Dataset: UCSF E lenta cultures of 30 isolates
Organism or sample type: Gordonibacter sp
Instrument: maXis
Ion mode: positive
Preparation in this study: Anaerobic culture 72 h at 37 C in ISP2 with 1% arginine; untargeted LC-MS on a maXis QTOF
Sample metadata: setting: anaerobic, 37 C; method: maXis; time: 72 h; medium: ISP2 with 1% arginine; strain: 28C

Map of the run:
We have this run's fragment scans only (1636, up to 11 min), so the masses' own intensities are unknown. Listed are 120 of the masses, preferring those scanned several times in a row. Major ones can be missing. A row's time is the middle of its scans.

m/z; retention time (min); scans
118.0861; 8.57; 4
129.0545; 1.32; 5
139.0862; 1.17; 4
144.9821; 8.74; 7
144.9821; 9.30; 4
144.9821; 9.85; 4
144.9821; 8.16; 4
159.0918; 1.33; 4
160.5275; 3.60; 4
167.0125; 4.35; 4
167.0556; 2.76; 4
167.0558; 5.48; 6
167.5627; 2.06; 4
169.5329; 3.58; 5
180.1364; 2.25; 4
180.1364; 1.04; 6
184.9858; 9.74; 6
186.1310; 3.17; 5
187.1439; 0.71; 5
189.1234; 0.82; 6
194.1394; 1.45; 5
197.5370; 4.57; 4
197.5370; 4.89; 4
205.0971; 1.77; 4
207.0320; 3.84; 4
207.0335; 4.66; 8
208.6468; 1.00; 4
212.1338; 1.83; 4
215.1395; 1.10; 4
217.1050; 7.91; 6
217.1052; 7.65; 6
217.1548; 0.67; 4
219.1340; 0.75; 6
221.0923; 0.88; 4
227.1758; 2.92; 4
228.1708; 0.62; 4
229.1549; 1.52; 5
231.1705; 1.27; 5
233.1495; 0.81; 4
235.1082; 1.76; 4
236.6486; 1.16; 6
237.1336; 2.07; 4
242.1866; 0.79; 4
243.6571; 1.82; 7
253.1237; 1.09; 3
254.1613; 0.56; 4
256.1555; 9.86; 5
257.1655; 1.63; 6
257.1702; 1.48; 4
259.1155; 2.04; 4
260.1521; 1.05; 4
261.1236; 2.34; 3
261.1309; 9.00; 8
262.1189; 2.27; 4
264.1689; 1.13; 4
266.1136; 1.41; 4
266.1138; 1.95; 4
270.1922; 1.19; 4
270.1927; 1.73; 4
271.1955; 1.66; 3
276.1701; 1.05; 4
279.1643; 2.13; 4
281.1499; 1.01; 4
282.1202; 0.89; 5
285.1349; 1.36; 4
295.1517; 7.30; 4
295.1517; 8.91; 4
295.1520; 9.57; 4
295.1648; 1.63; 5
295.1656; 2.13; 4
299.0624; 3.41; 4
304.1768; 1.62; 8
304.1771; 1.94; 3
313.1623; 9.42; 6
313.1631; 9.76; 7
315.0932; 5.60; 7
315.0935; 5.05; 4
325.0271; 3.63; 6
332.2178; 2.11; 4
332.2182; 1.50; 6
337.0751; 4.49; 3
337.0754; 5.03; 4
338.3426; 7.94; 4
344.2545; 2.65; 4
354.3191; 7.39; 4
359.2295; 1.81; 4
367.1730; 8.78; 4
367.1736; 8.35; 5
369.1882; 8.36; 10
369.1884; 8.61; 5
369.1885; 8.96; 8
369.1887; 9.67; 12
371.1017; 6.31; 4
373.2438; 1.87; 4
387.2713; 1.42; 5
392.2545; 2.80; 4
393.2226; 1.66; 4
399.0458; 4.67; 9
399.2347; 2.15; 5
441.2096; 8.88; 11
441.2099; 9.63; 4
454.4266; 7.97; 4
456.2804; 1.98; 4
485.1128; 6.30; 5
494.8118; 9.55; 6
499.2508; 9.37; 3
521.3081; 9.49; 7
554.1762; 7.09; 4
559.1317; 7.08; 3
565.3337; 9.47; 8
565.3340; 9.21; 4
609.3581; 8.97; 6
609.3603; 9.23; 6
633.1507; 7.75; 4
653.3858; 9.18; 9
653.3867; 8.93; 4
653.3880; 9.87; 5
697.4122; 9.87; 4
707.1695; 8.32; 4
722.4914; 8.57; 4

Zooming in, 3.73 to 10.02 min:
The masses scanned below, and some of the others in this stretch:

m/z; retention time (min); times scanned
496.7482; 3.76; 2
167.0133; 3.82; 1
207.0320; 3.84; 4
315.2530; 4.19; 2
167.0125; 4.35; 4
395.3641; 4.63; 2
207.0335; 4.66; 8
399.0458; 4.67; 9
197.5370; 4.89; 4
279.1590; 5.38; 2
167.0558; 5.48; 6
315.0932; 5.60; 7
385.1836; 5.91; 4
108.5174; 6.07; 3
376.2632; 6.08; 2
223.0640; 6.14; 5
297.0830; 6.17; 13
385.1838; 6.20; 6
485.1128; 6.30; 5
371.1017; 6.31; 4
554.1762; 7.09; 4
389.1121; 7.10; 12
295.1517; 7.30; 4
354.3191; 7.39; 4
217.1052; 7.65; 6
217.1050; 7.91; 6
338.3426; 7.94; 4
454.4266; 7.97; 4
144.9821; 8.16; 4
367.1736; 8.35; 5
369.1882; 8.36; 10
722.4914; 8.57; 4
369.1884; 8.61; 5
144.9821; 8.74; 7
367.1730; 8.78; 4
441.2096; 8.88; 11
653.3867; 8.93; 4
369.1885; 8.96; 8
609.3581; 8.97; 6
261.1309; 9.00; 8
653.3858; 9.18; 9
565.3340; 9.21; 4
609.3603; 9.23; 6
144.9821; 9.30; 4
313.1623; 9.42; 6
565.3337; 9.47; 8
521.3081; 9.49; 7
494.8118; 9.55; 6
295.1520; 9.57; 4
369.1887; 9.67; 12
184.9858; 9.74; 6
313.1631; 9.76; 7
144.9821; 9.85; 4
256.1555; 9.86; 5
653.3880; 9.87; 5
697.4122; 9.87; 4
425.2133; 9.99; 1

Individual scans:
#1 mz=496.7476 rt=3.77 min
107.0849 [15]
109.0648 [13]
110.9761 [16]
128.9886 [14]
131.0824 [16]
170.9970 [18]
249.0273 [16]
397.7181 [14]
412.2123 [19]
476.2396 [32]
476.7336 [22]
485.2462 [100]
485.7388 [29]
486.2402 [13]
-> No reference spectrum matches. Formula: undetermined. By mass alone: 107.0849 C8H11+.

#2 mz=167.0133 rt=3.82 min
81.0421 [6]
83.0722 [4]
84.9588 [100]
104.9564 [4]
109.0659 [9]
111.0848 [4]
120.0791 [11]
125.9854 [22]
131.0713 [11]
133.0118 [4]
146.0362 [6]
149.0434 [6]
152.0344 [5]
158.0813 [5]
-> Reads as inorganic or metal-containing ion. This scan alone may not settle the call.

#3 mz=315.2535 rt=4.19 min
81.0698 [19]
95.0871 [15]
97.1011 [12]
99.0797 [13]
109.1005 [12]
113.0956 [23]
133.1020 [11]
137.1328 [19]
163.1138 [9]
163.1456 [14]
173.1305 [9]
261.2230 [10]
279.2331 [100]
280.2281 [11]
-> Likely formula C18H34O4 ([M+H]+, ion C18H35O4+).
Annotated peaks: 81.0698 C6H9+ | 97.1011 C7H13+ | 99.0797 C6H11O+ | 109.1005 C8H13+ | 113.0956 C7H13O+ | 133.1020 C10H13+ | 137.1328 C10H17+ | 261.2230 C18H29O+ | 279.2331 C18H31O2+
Possible structures for C18H34O4 [M+H]+ (probability): 18-hydroxy-(9,10)-epoxy-octadecanoate, O=C(O)CCCCCCCC1OC1CCCCCCCCO 0.10 | something else 0.90

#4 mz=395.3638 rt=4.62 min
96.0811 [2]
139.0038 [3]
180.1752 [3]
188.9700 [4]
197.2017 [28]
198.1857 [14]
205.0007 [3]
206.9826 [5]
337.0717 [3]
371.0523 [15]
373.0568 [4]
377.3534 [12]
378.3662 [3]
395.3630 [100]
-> Tentative composition C24H47N2O2+.
Annotated peaks: 96.0811 C6H10N+ | 180.1752 C12H22N+ | 197.2017 C12H25N2+ | 198.1857 C12H24NO+ | 377.3534 C24H45N2O+ | 395.3630 precursor

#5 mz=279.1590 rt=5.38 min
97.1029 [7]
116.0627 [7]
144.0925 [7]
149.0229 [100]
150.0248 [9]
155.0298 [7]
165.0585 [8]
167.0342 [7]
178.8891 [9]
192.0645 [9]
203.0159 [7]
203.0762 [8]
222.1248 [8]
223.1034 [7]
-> Likely formula C16H22O4 ([M+H]+, ion C16H23O4+). Class: Benzene and substituted derivatives.
Annotated peaks: 149.0229 C8H5O3+ | 167.0342 C8H7O4+
Possible structures for C16H22O4 [M+H]+ (probability): Diisobutyl phthalate, CC(C)COC(=O)c1ccccc1C(=O)OCC(C)C 0.07 | di-sec-butyl phthalate, CCC(C)OC(=O)c1ccccc1C(=O)OC(C)CC 0.04 | something else 0.89

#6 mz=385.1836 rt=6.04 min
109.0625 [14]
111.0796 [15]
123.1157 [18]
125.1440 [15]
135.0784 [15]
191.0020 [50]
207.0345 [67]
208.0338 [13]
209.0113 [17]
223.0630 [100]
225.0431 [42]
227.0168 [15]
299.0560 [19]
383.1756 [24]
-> Reads as siloxane background ion. This scan alone may not settle the call.

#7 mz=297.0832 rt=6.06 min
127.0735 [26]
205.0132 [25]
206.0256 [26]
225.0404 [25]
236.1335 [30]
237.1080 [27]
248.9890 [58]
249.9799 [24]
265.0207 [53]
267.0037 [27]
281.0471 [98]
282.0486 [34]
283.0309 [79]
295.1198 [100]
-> Tentative composition C12H13F3N2NaO2+. This scan alone may not settle the call. Much of the strong signal is not assigned to this ion.

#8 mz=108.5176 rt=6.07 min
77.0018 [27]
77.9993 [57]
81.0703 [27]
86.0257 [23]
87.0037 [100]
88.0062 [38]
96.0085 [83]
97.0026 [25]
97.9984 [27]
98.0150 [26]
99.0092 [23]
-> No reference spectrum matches. Formula: undetermined.

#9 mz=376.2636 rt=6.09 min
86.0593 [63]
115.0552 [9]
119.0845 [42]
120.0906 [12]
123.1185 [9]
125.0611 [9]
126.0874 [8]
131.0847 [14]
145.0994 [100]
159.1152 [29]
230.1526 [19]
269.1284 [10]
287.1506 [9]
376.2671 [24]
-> Composition C26H34NO+; not identified further. This scan alone may not settle the call.

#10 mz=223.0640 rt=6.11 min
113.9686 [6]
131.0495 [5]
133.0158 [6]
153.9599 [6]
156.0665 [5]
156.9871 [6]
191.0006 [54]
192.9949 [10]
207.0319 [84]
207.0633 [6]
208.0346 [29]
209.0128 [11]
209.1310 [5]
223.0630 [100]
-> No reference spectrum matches. Formula: undetermined.

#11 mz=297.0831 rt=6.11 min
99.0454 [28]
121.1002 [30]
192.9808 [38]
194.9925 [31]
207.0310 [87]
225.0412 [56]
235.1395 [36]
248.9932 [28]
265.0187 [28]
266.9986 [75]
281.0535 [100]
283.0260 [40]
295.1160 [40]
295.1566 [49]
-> Reads as siloxane background ion.

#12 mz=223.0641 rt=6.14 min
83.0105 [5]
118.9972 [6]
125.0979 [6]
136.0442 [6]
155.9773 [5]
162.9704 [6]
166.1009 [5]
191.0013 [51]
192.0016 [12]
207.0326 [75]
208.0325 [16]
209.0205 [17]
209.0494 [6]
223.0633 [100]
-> Tentative composition C9H19S3+. This scan alone may not settle the call.

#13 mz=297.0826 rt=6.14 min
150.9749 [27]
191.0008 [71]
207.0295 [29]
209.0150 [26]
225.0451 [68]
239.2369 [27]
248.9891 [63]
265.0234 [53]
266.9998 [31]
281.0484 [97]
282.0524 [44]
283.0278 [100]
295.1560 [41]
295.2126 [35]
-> Reads as siloxane background ion.

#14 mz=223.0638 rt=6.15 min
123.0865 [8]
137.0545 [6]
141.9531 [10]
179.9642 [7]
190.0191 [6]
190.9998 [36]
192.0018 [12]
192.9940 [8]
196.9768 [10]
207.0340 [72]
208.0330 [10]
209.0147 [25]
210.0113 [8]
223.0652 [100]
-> Tentative composition C9H19S3+. This scan alone may not settle the call.

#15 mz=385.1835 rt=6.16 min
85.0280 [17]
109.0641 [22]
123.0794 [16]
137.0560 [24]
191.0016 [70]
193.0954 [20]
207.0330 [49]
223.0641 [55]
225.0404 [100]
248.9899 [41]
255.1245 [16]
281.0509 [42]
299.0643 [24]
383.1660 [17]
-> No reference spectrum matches. Formula: undetermined. By mass alone: 85.0280 C4H5O2+.

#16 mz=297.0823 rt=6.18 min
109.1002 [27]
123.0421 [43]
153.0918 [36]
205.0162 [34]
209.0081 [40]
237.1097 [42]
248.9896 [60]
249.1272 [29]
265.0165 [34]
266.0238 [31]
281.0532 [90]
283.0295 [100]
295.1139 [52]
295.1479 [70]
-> Reads as siloxane background ion.

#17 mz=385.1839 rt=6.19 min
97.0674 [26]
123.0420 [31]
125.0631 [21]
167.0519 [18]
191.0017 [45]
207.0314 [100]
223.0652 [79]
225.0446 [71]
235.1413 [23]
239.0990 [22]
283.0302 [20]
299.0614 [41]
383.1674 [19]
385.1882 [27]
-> Reads as siloxane background ion. This scan alone may not settle the call.

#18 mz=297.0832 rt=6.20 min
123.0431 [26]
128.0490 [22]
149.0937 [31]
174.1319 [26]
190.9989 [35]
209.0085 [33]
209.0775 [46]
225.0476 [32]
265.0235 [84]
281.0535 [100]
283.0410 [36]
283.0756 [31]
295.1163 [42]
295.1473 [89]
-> Tentative composition C12H13F3N2NaO2+. This scan alone may not settle the call. Much of the strong signal is not assigned to this ion.

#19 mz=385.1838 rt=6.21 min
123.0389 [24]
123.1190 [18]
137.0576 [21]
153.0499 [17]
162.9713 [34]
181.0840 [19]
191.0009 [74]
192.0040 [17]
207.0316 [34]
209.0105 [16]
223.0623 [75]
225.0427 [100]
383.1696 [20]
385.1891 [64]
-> Reads as siloxane background ion. This scan alone may not settle the call.

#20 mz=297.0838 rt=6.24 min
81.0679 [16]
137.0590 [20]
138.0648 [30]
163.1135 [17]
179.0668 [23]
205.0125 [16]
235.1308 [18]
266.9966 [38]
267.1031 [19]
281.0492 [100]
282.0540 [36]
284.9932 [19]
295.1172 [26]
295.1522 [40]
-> Reads as siloxane background ion.

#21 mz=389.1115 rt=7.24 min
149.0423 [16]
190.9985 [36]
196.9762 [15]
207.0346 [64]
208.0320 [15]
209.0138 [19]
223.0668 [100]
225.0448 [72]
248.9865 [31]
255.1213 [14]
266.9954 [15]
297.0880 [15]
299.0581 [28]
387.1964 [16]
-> Reads as siloxane background ion.

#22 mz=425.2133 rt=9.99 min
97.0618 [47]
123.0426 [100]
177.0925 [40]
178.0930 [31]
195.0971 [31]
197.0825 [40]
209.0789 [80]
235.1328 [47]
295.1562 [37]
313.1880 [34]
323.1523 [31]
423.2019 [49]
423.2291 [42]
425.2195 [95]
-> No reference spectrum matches. Formula: undetermined.

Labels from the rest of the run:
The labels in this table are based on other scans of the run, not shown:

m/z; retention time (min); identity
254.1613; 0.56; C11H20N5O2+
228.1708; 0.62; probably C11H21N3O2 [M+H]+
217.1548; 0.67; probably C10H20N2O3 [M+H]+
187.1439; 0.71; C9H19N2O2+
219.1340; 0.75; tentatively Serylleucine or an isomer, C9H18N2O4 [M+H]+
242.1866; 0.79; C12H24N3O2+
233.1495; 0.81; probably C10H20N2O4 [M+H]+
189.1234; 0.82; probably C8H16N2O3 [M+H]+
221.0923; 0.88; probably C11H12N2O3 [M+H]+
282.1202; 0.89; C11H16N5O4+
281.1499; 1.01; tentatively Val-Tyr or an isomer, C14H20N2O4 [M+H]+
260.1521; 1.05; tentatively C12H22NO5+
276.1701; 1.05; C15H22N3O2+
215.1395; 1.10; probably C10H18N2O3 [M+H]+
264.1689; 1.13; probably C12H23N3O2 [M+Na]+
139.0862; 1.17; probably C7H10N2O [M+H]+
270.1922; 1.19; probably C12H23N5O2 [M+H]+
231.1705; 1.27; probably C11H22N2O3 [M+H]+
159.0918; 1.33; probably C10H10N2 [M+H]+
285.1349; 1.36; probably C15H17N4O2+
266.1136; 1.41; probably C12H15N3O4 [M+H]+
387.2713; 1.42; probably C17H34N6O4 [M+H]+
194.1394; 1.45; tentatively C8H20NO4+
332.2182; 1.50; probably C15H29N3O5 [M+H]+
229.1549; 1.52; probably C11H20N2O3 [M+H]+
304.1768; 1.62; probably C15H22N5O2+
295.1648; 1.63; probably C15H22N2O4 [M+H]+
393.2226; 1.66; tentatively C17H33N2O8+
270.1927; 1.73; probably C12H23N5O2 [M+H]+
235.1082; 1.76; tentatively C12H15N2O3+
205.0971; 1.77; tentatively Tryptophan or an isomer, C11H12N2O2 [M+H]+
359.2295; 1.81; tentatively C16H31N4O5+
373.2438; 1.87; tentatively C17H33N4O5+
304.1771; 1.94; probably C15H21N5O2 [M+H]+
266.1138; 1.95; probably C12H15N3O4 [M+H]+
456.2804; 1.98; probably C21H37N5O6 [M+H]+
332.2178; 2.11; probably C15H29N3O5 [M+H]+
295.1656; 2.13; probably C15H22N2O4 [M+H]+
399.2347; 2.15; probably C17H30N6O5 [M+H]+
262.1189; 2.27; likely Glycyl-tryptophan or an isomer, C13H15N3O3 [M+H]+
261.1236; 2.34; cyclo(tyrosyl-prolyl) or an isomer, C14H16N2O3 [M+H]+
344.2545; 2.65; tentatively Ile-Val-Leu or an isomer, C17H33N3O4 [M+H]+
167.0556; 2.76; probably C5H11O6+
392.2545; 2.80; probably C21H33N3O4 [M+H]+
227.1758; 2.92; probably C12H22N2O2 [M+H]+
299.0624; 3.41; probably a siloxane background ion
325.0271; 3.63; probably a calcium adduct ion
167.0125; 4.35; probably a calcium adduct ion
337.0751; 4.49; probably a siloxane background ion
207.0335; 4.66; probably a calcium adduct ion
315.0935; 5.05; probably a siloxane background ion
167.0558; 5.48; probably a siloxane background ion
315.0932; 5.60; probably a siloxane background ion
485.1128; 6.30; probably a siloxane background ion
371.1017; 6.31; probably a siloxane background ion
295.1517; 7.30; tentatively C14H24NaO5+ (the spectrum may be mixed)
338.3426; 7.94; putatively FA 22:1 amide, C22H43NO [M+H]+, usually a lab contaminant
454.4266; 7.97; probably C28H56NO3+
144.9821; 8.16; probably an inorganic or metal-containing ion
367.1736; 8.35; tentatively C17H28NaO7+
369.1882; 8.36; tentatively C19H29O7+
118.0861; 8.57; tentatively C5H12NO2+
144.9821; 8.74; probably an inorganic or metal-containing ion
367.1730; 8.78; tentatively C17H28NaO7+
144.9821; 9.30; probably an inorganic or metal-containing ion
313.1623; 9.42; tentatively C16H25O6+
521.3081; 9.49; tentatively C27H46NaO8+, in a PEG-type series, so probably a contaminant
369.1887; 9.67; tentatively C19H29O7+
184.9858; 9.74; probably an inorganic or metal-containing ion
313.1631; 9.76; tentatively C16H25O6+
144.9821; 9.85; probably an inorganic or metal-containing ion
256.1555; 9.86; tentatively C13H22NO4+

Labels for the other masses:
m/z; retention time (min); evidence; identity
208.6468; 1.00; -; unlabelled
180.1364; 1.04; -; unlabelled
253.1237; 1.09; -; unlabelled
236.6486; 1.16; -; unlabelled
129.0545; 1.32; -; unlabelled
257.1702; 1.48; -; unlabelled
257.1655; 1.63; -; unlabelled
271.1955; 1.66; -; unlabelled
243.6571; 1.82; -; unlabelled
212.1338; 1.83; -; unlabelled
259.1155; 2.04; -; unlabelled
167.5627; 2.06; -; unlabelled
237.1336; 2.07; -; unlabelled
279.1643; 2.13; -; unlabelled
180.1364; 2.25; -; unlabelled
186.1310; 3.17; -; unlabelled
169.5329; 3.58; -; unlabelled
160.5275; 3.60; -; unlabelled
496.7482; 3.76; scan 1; unlabelled
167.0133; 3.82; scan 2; probably an inorganic or metal-containing ion
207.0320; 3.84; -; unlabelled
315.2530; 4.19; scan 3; probably C18H34O4 [M+H]+
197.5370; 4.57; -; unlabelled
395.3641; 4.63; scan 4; tentatively C24H47N2O2+
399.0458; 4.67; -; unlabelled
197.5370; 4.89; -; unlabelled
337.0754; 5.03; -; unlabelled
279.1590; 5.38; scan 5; probably C16H22O4 [M+H]+
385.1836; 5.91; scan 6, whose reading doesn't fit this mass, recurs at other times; unlabelled (perhaps background, or a peak's tail)
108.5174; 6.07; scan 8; unlabelled
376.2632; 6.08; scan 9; probably C26H34NO+
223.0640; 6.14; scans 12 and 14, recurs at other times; tentatively C9H19S3+ (perhaps background, or a peak's tail)
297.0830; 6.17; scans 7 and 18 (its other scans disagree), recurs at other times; tentatively C12H13F3N2NaO2+ (the spectrum may be mixed) (perhaps background, or a peak's tail)
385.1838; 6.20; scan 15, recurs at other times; unlabelled (perhaps background, or a peak's tail)
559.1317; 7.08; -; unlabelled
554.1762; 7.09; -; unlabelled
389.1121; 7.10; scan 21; probably a siloxane background ion
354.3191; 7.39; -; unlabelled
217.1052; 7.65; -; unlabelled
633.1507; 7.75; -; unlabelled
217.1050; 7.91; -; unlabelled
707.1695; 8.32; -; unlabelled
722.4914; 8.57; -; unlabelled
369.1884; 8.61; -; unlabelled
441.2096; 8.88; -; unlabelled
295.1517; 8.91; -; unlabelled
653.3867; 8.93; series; probably a PEG-type polymer or detergent, one of a series 44.026 Da apart in neutral mass
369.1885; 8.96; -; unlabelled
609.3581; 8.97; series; probably a PEG-type polymer or detergent, one of a series 44.026 Da apart in neutral mass
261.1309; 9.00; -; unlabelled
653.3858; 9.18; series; probably a PEG-type polymer or detergent, one of a series 44.026 Da apart in neutral mass
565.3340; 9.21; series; probably a PEG-type polymer or detergent, one of a series 44.026 Da apart in neutral mass
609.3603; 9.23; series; probably a PEG-type polymer or detergent, one of a series 44.026 Da apart in neutral mass
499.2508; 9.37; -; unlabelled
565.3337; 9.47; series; probably a PEG-type polymer or detergent, one of a series 44.026 Da apart in neutral mass
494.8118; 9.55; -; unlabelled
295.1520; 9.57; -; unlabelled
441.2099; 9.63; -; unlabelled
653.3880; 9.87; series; probably a PEG-type polymer or detergent, one of a series 44.026 Da apart in neutral mass
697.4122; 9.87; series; probably a PEG-type polymer or detergent, one of a series 44.026 Da apart in neutral mass
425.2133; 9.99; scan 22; unlabelled